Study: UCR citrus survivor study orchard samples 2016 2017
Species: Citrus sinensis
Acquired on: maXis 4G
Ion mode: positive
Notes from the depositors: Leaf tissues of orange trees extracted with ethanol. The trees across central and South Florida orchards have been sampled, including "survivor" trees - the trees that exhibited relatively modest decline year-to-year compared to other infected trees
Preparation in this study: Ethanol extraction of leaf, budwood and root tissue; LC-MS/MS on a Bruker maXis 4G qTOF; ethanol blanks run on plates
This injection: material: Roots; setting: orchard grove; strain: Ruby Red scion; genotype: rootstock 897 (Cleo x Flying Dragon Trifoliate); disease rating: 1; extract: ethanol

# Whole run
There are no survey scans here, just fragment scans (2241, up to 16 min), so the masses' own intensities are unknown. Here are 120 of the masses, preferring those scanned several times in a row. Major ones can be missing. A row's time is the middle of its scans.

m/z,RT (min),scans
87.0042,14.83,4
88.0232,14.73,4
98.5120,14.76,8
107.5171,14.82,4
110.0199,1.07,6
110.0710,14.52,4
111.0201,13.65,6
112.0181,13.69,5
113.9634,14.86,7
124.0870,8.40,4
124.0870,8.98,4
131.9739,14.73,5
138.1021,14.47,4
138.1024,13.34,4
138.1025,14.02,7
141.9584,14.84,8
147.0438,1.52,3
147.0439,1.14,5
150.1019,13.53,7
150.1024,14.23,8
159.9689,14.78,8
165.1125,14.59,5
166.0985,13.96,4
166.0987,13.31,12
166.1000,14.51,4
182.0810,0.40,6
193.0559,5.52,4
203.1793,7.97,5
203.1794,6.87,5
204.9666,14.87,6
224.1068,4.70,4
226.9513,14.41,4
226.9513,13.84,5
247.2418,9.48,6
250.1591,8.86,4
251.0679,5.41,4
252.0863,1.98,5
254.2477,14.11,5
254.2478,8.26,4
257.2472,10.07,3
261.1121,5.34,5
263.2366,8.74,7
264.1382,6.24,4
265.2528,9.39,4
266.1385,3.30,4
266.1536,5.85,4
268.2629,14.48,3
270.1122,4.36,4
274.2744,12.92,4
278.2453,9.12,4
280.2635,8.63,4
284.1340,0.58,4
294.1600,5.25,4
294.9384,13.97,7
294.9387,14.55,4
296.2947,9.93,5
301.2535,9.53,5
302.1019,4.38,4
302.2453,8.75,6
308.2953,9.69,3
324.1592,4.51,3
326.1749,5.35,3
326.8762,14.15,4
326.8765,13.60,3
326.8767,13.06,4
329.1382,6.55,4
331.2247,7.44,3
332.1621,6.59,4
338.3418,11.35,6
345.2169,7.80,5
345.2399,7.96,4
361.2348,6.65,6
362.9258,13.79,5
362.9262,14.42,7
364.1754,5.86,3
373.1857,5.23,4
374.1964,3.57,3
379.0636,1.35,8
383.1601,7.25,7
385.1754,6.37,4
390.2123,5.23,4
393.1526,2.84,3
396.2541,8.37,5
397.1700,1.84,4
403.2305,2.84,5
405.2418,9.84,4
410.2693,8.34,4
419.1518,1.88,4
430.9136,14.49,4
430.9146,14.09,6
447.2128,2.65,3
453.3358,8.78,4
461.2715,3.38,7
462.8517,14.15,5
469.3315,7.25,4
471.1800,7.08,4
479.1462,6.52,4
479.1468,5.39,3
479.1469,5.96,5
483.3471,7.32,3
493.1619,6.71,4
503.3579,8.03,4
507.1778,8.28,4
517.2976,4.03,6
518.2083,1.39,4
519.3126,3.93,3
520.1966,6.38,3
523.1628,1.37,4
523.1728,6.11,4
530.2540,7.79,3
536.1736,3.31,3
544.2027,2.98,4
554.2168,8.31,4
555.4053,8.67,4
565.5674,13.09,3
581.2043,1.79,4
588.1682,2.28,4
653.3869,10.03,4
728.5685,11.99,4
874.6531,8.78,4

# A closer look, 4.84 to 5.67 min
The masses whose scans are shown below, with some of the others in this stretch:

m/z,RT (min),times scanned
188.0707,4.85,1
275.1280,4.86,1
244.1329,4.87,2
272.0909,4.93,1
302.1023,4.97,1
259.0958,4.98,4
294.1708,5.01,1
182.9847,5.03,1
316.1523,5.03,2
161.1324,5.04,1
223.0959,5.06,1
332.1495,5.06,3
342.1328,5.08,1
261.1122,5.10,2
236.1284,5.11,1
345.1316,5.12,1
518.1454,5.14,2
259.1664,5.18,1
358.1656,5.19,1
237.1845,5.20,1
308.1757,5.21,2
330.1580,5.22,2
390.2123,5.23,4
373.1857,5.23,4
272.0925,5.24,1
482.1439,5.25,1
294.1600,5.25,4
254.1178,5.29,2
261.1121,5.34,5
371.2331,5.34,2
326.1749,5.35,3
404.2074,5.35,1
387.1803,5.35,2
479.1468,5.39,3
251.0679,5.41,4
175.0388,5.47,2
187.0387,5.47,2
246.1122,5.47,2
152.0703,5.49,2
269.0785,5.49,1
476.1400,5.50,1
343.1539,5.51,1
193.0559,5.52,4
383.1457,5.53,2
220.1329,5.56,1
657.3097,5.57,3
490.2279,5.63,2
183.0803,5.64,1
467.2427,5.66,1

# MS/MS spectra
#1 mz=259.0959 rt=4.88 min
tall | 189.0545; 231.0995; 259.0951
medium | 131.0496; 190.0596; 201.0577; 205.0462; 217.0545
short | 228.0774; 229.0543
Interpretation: Ion C15H15O4+, likely [M+H]+ of C15H14O4; structure open.

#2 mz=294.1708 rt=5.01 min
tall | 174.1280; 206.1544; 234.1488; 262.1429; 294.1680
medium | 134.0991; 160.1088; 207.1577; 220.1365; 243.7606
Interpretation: Losses from the precursor: C2H4O2 to 234.1488. No confident formula. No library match.

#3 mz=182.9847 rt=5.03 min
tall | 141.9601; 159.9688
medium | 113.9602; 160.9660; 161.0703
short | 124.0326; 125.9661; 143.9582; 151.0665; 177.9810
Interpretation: Reads as inorganic or metal-containing ion.

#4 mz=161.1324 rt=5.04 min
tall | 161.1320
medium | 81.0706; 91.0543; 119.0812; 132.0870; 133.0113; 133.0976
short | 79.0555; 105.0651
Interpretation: Ion formula C12H17+; adduct and structure open. This scan alone may not settle the call.

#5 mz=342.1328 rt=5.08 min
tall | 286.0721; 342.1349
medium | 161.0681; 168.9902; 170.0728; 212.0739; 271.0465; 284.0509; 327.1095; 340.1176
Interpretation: Best ion formula, uncertain: C19H20NO5+. This scan alone may not settle the call.

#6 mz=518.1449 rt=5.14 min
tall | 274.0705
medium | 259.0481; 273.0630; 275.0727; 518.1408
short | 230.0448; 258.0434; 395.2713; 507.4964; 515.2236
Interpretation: Ion C28H24NO9+, likely [M+H]+ of C28H23NO9; structure open. Class: Quinolines and derivatives.
Peak assignments:
m/z 230.0448 C12H8NO4+
m/z 259.0481 C13H9NO5+•
m/z 273.0630 C14H11NO5+•
m/z 274.0705 C14H12NO5+
m/z 518.1408 C28H24NO9+ precursor
Candidates for C28H23NO9 [M+H]+, with the chance of each:
COc1cc(O)c2c(=O)c3ccc(O)c(OC4c5c(ccc6ccc(=O)oc56)OC(C)(C)C4O)c3[nH]c2c1 25%
Cn1c2cc(O)cc(O)c2c(=O)c2ccc(O)c(OC3c4c(ccc5ccc(=O)oc45)OC(C)(C)C3O)c21 (in silico) 3%
not listed 72%

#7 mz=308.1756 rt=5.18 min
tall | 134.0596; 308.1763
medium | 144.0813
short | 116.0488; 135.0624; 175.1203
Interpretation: Likely Evodiamide, CNc1ccccc1C(=O)N(C)CCc1c[nH]c2ccccc12 (C19H21N3O, [M+H]+).
Peak assignments:
m/z 116.0488 C8H6N+ (*c1c[nH]c2ccccc12)
m/z 134.0596 C8H8NO+ (*C(=O)c1ccccc1NC)
m/z 144.0813 C10H10N+ (*CCc1c[nH]c2ccccc12)
m/z 308.1763 C19H22N3O+ precursor
Candidates for C19H21N3O [M+H]+, with the chance of each:
Evodiamide, CNc1ccccc1C(=O)N(C)CCc1c[nH]c2ccccc12 74%
not listed 26%

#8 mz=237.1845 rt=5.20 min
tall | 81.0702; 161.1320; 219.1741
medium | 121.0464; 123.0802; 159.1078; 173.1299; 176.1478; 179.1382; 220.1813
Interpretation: Ion formula C15H25O2+; adduct and structure open.
Peak assignments:
m/z 81.0702 C6H9+
m/z 123.0802 C8H11O+
m/z 161.1320 C12H17+ (C3H8O2 lost)
m/z 219.1741 C15H23O+ (H2O lost)
m/z 220.1813 C15H24O+•
Candidates, with the chance of each:
Capsidiol, C=C(C)C1CC=C2C(O)CC(O)C(C)C2(C)C1 as [M+H]+ 37%
CC1CC(O)C2C1CC1C(O)CC2(C)OC1(C)C as [M+H-H2O]+ 6%
not listed 57%

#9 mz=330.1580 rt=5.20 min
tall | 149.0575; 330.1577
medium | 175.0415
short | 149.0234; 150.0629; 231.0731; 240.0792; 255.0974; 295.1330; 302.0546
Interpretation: Appears at about the same time as scan 7, and the two masses fit one molecule, C19H21N3O, as [M+H]+ there and [M+Na]+ here. So this ion is probably C19H21N3NaO+.
Peak assignments:
m/z 149.0575 C7H7N3O+•
m/z 330.1577 C19H21N3NaO+ precursor

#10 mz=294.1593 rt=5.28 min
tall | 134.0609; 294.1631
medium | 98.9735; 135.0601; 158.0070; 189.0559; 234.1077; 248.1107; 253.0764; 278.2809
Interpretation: Best ion formula, uncertain: C18H20N3O+. This scan alone may not settle the call.

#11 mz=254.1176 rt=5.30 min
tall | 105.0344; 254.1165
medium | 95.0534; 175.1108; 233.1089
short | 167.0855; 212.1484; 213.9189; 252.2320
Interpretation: Ion formula C16H16NO2+; adduct and structure open. This scan alone may not settle the call.

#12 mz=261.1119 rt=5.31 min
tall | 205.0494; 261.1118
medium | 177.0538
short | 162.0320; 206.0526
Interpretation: Ion C15H17O4+, likely [M+H]+ of C15H16O4; structure open. Class: Coumarins and derivatives.
Peak assignments:
m/z 177.0538 C10H9O3+ (C5H8O lost)
m/z 205.0494 C11H9O4+ (C4H8 lost)
m/z 261.1118 C15H17O4+ precursor

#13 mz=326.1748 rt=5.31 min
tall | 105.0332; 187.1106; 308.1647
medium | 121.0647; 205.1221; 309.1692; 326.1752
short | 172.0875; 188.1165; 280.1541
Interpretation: Ion C20H24NO3+, likely [M+H]+ of C20H23NO3; structure open.
Peak assignments:
m/z 105.0332 C7H5O+
m/z 121.0647 C8H9O+
m/z 187.1106 C13H15O+
m/z 205.1221 C13H17O2+
m/z 308.1647 C20H22NO2+ (H2O lost)
m/z 326.1752 C20H24NO3+ precursor

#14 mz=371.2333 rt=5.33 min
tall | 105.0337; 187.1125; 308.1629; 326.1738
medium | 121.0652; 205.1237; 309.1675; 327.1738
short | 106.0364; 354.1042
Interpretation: Best ion formula, uncertain: C22H31N2O3+.

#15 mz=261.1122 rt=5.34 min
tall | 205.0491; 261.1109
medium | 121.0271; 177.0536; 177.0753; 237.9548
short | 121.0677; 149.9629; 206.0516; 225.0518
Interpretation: Ion C15H17O4+, likely [M+H]+ of C15H16O4; structure open.
Peak assignments:
m/z 177.0536 C10H9O3+ (C5H8O lost)
m/z 205.0491 C11H9O4+ (C4H8 lost)
m/z 261.1109 C15H17O4+ precursor

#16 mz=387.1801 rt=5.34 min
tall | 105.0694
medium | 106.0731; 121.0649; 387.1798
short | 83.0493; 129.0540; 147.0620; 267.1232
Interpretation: Ion C22H27O6+, likely [M+H]+ of C22H26O6; structure open.
Peak assignments:
m/z 105.0694 C8H9+
m/z 121.0649 C8H9O+
m/z 129.0540 C6H9O3+
m/z 267.1232 C14H19O5+
m/z 387.1798 C22H27O6+ precursor
Candidates for C22H26O6 [M+H]+, with the chance of each:
Cc1ccc(C2OC3COC(c4ccc(C)cc4)OC3C(C(O)CO)O2)cc1 51%
Cc1ccc(C2OCC(C3OC(c4ccc(C)cc4)OC3C(O)CO)O2)cc1 5%
Cc1ccc(C2OCC(C(O)C(O)C3COC(c4ccc(C)cc4)O3)O2)cc1 4%
not listed 40%

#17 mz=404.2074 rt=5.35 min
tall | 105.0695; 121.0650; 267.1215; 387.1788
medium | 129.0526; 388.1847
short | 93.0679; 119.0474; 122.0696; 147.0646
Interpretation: Appears at about the same time as scan 16, and the two masses fit one molecule, C22H26O6, as [M+H]+ there and [M+NH4]+ here. That would make the ion C22H30NO6+.
Peak assignments:
m/z 105.0695 C8H9+
m/z 121.0650 C8H9O+
m/z 147.0646 C6H11O4+
m/z 267.1215 C14H19O5+
m/z 387.1788 C22H27O6+ (NH3 lost)
Candidates for C22H26O6 [M+NH4]+, with the chance of each:
Cc1ccc(C2OC3COC(c4ccc(C)cc4)OC3C(C(O)CO)O2)cc1 47%
Cc1cccc(C2OC3COC(c4cccc(C)c4)OC3C(C(O)CO)O2)c1 6%
Cc1ccccc1C1OC2COC(c3ccccc3C)OC2C(C(O)CO)O1 5%
Cc1ccc(C2OCC(C3OC(c4ccc(C)cc4)OC3C(O)CO)O2)cc1 4%
not listed 38%

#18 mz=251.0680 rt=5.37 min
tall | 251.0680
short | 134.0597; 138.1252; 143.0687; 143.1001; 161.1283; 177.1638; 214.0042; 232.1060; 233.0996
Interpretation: Best ion formula, uncertain: C14H12NaO3+. This scan alone may not settle the call.

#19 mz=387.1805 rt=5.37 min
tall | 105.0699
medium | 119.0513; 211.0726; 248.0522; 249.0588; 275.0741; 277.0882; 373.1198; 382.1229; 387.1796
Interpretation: Likely Cc1ccc(C2OC3COC(c4ccc(C)cc4)OC3C(C(O)CO)O2)cc1 (C22H26O6, [M+H]+). Much of the strong signal is not assigned to this ion.

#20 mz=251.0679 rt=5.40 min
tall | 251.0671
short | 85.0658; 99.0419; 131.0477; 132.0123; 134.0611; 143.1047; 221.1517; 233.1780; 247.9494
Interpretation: Best ion formula, uncertain: C14H12NaO3+. This scan alone may not settle the call.

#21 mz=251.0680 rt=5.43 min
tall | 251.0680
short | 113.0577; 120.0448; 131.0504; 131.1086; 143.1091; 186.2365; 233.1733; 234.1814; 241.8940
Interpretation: Best ion formula, uncertain: C14H12NaO3+. This scan alone may not settle the call.

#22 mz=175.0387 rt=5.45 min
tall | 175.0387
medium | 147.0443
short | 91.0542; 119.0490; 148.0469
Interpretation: Ion formula C10H7O3+; adduct and structure open.
Peak assignments:
m/z 91.0542 C7H7+ (C3O3 lost)
m/z 119.0490 C8H7O+ (C2O2 lost)
m/z 147.0443 C9H7O2+ (CO lost)
m/z 175.0387 C10H7O3+ precursor

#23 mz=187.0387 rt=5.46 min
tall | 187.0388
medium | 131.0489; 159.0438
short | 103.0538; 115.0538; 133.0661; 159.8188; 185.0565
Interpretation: Ion formula C11H7O3+; adduct and structure open. Class: Coumarins and derivatives.
Peak assignments:
m/z 115.0538 C9H7+ (C2O3 lost)
m/z 131.0489 C9H7O+ (C2O2 lost)
m/z 159.0438 C10H7O2+ (CO lost)
m/z 187.0388 C11H7O3+ precursor

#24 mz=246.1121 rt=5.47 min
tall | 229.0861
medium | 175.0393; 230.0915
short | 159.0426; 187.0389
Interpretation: Ion formula C14H16NO3+; adduct and structure open. Class: Coumarins and derivatives.
Peak assignments:
m/z 175.0393 C10H7O3+ (C4H9N lost)
m/z 187.0389 C11H7O3+ (C3H9N lost)
m/z 229.0861 C14H13O3+ (NH3 lost)
Candidates, with the chance of each:
Seselin, CC1(C)C=Cc2c(ccc3ccc(=O)oc23)O1 as [M+NH4]+ 10%
3-amino-2,2-dimethyl-3,4-dihydropyrano[3,2-g]chromen-8-one, CC1(C)Oc2cc3oc(=O)ccc3cc2CC1N as [M+H]+ 8%
2,2-dimethylpyrano[3,2-h]chromen-9-one, CC1(C)C=Cc2ccc3ccc(=O)oc3c2O1 as [M+NH4]+ 4%
angenomalin, C=C(C)C1Cc2c(ccc3ccc(=O)oc23)O1 as [M+NH4]+ 3%
not listed 75%

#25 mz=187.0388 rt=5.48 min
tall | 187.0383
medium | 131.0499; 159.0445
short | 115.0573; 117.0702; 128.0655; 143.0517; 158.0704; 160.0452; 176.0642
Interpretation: Ion C11H7O3+, likely [M+H]+ of C11H6O3; structure open. Class: Coumarins and derivatives. This scan alone may not settle the call.
Peak assignments:
m/z 131.0499 C9H7O+ (C2O2 lost)
m/z 159.0445 C10H7O2+ (CO lost)
m/z 187.0383 C11H7O3+ precursor
Candidates for C11H6O3 [M+H]+, with the chance of each:
angelicin, O=c1ccc2ccc3occc3c2o1 18%
Pseudoisopsoralen, O=c1ccc2ccc3ccoc3c2o1 9%
Psoralen, O=c1ccc2cc3ccoc3cc2o1 7%
pyrano[3,2-b][1]benzofuran-2-one, O=c1ccc2oc3ccccc3c2o1 7%
furo[2,3-f]chromen-9-one, O=c1ccoc2ccc3ccoc3c12 6%
not listed 53%

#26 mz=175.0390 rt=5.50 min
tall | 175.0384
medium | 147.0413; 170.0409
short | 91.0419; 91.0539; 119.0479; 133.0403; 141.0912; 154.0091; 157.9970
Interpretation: Ion formula C10H7O3+; adduct and structure open. This scan alone may not settle the call.

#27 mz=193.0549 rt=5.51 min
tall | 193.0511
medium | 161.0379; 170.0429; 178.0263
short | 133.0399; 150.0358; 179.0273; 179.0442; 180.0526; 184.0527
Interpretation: Likely iron adduct ion: FeC9H15N+.

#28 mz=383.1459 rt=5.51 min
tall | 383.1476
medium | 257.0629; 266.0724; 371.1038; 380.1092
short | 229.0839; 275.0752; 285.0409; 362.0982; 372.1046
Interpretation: Best ion formula, uncertain: C20H24NaO6+. This scan alone may not settle the call.

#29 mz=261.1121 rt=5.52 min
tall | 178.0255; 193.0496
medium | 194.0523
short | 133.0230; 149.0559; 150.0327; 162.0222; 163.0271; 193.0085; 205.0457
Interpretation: Ion C15H17O4+, likely [M+H]+ of C15H16O4; structure open. This scan alone may not settle the call.
Peak assignments:
m/z 178.0255 C9H6O4+•
m/z 193.0496 C10H9O4+ (C5H8 lost)
Candidates for C15H16O4 [M+H]+, with the chance of each:
8-methoxy-5-(3-methylbut-2-enoxy)chromen-2-one, COc1ccc(OCC=C(C)C)c2ccc(=O)oc12 8%
5-methoxy-8-(3-methylbut-2-enoxy)chromen-2-one, COc1ccc(OCC=C(C)C)c2oc(=O)ccc12 4%
7-Methoxy-6-(3-methylbut-2-enoxy)chromen-2-one, COc1cc2oc(=O)ccc2cc1OCC=C(C)C 3%
lacinartin, COc1c(OCC=C(C)C)ccc2ccc(=O)oc12 3%
not listed 82%

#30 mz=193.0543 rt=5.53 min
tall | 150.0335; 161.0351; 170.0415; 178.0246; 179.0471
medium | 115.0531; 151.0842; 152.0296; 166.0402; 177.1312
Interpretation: Likely iron adduct ion: FeC9H15N+.

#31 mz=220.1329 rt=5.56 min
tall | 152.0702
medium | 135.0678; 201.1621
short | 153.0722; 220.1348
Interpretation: Ion C13H18NO2+, likely [M+H]+ of C13H17NO2; structure open.
Peak assignments:
m/z 135.0678 C8H9NO+•
m/z 152.0702 C8H10NO2+ (C5H8 lost)
m/z 220.1348 C13H18NO2+ precursor
Candidates for C13H17NO2 [M+H]+, with the chance of each:
CC(C)=CCOc1ccc(C(C)=NO)cc1 6%
(NE)-N-[1-(4-cyclopentyloxyphenyl)ethylidene]hydroxylamine, CC(=NO)c1ccc(OC2CCCC2)cc1 4%
not listed 90%

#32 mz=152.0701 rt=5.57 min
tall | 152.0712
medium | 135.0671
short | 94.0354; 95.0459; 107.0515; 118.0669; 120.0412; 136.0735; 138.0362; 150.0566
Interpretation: Ion C8H10NO2+, likely [M+H]+ of C8H9NO2; structure open. This scan alone may not settle the call.
Peak assignments:
m/z 135.0671 C8H9NO+•
m/z 152.0712 C8H10NO2+ precursor
Candidates for C8H9NO2 [M+H]+, with the chance of each:
CCC1=CC(=NO)C=CC1=O 13%
CC1=CC(=NO)C(C)=CC1=O 6%
CC1=C(C)C(=NO)C=CC1=O 5%
N-Methylanthranilic Acid, CNc1ccccc1C(=O)O 3%
not listed 73%

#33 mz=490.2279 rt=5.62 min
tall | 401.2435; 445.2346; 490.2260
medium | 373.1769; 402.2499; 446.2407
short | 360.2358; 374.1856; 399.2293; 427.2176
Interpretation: Ion C28H34NaO6+, likely [M+Na]+ of C28H34O6; structure open. What was isolated is the M+1 isotope of that ion.

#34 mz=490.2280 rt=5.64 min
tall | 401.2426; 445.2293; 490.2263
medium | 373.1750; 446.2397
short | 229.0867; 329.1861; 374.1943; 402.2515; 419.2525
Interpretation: Best ion formula, uncertain: C28H34NaO6+. What was isolated is the M+1 isotope of that ion.

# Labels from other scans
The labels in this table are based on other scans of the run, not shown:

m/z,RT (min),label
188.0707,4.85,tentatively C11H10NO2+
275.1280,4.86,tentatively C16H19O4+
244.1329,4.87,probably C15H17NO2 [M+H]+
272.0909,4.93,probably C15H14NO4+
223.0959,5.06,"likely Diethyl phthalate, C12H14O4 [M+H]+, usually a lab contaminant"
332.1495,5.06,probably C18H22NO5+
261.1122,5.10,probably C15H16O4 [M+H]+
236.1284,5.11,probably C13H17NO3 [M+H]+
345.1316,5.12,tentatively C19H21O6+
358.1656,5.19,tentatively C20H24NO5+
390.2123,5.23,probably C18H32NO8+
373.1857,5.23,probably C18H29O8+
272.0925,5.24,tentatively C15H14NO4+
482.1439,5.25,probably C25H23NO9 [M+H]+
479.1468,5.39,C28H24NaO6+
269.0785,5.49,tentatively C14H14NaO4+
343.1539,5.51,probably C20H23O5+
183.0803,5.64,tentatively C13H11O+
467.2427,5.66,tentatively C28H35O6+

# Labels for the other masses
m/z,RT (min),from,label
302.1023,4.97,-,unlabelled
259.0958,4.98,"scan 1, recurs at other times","probably C15H14O4 [M+H]+ (perhaps background, or a peak's tail)"
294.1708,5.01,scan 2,unlabelled
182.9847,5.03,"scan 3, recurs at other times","probably an inorganic or metal-containing ion (perhaps background, or a peak's tail)"
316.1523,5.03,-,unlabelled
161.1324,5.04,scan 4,probably C12H17+
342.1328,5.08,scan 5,tentatively C19H20NO5+
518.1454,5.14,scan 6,probably C28H23NO9 [M+H]+
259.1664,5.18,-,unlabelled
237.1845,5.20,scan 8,C15H25O2+
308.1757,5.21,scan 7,"likely Evodiamide, C19H21N3O [M+H]+"
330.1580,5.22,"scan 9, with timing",probably [M+Na]+ of the molecule that gives 308.1757 (likely Evodiamide)
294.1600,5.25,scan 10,tentatively C18H20N3O+
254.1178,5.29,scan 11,probably C16H16NO2+
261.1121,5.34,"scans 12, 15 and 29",probably C15H16O4 [M+H]+
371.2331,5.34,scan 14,tentatively C22H31N2O3+
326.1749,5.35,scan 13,probably C20H23NO3 [M+H]+
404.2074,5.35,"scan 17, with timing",probably [M+NH4]+ of the molecule that gives 387.1803 (C22H26O6)
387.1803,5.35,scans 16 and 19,"likely Cc1ccc(C2OC3COC(c4ccc(C)cc4)OC3C(C(O)CO)O2)cc1, C22H26O6 [M+H]+ (the spectrum may be mixed)"
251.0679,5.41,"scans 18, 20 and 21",tentatively C14H12NaO3+
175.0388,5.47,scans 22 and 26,C10H7O3+
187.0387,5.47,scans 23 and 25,probably C11H6O3 [M+H]+
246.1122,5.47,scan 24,C14H16NO3+
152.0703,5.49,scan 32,probably C8H9NO2 [M+H]+
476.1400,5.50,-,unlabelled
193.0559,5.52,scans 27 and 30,probably an iron adduct ion
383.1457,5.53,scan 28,tentatively C20H24NaO6+
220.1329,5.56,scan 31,probably C13H17NO2 [M+H]+
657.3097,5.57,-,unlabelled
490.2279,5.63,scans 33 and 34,perhaps an isotope peak of C28H34NaO6+

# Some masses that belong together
- At 5.21 min, 2 masses probably come from one molecule, likely Evodiamide (C19H21N3O): 308.1757 [M+H]+ and 330.1580 [M+Na]+.
- At 5.35 min, 2 masses probably come from one molecule, likely Cc1ccc(C2OC3COC(c4ccc(C)cc4)OC3C(C(O)CO)O2)cc1 (C22H26O6): 387.1803 [M+H]+ and 404.2074 [M+NH4]+.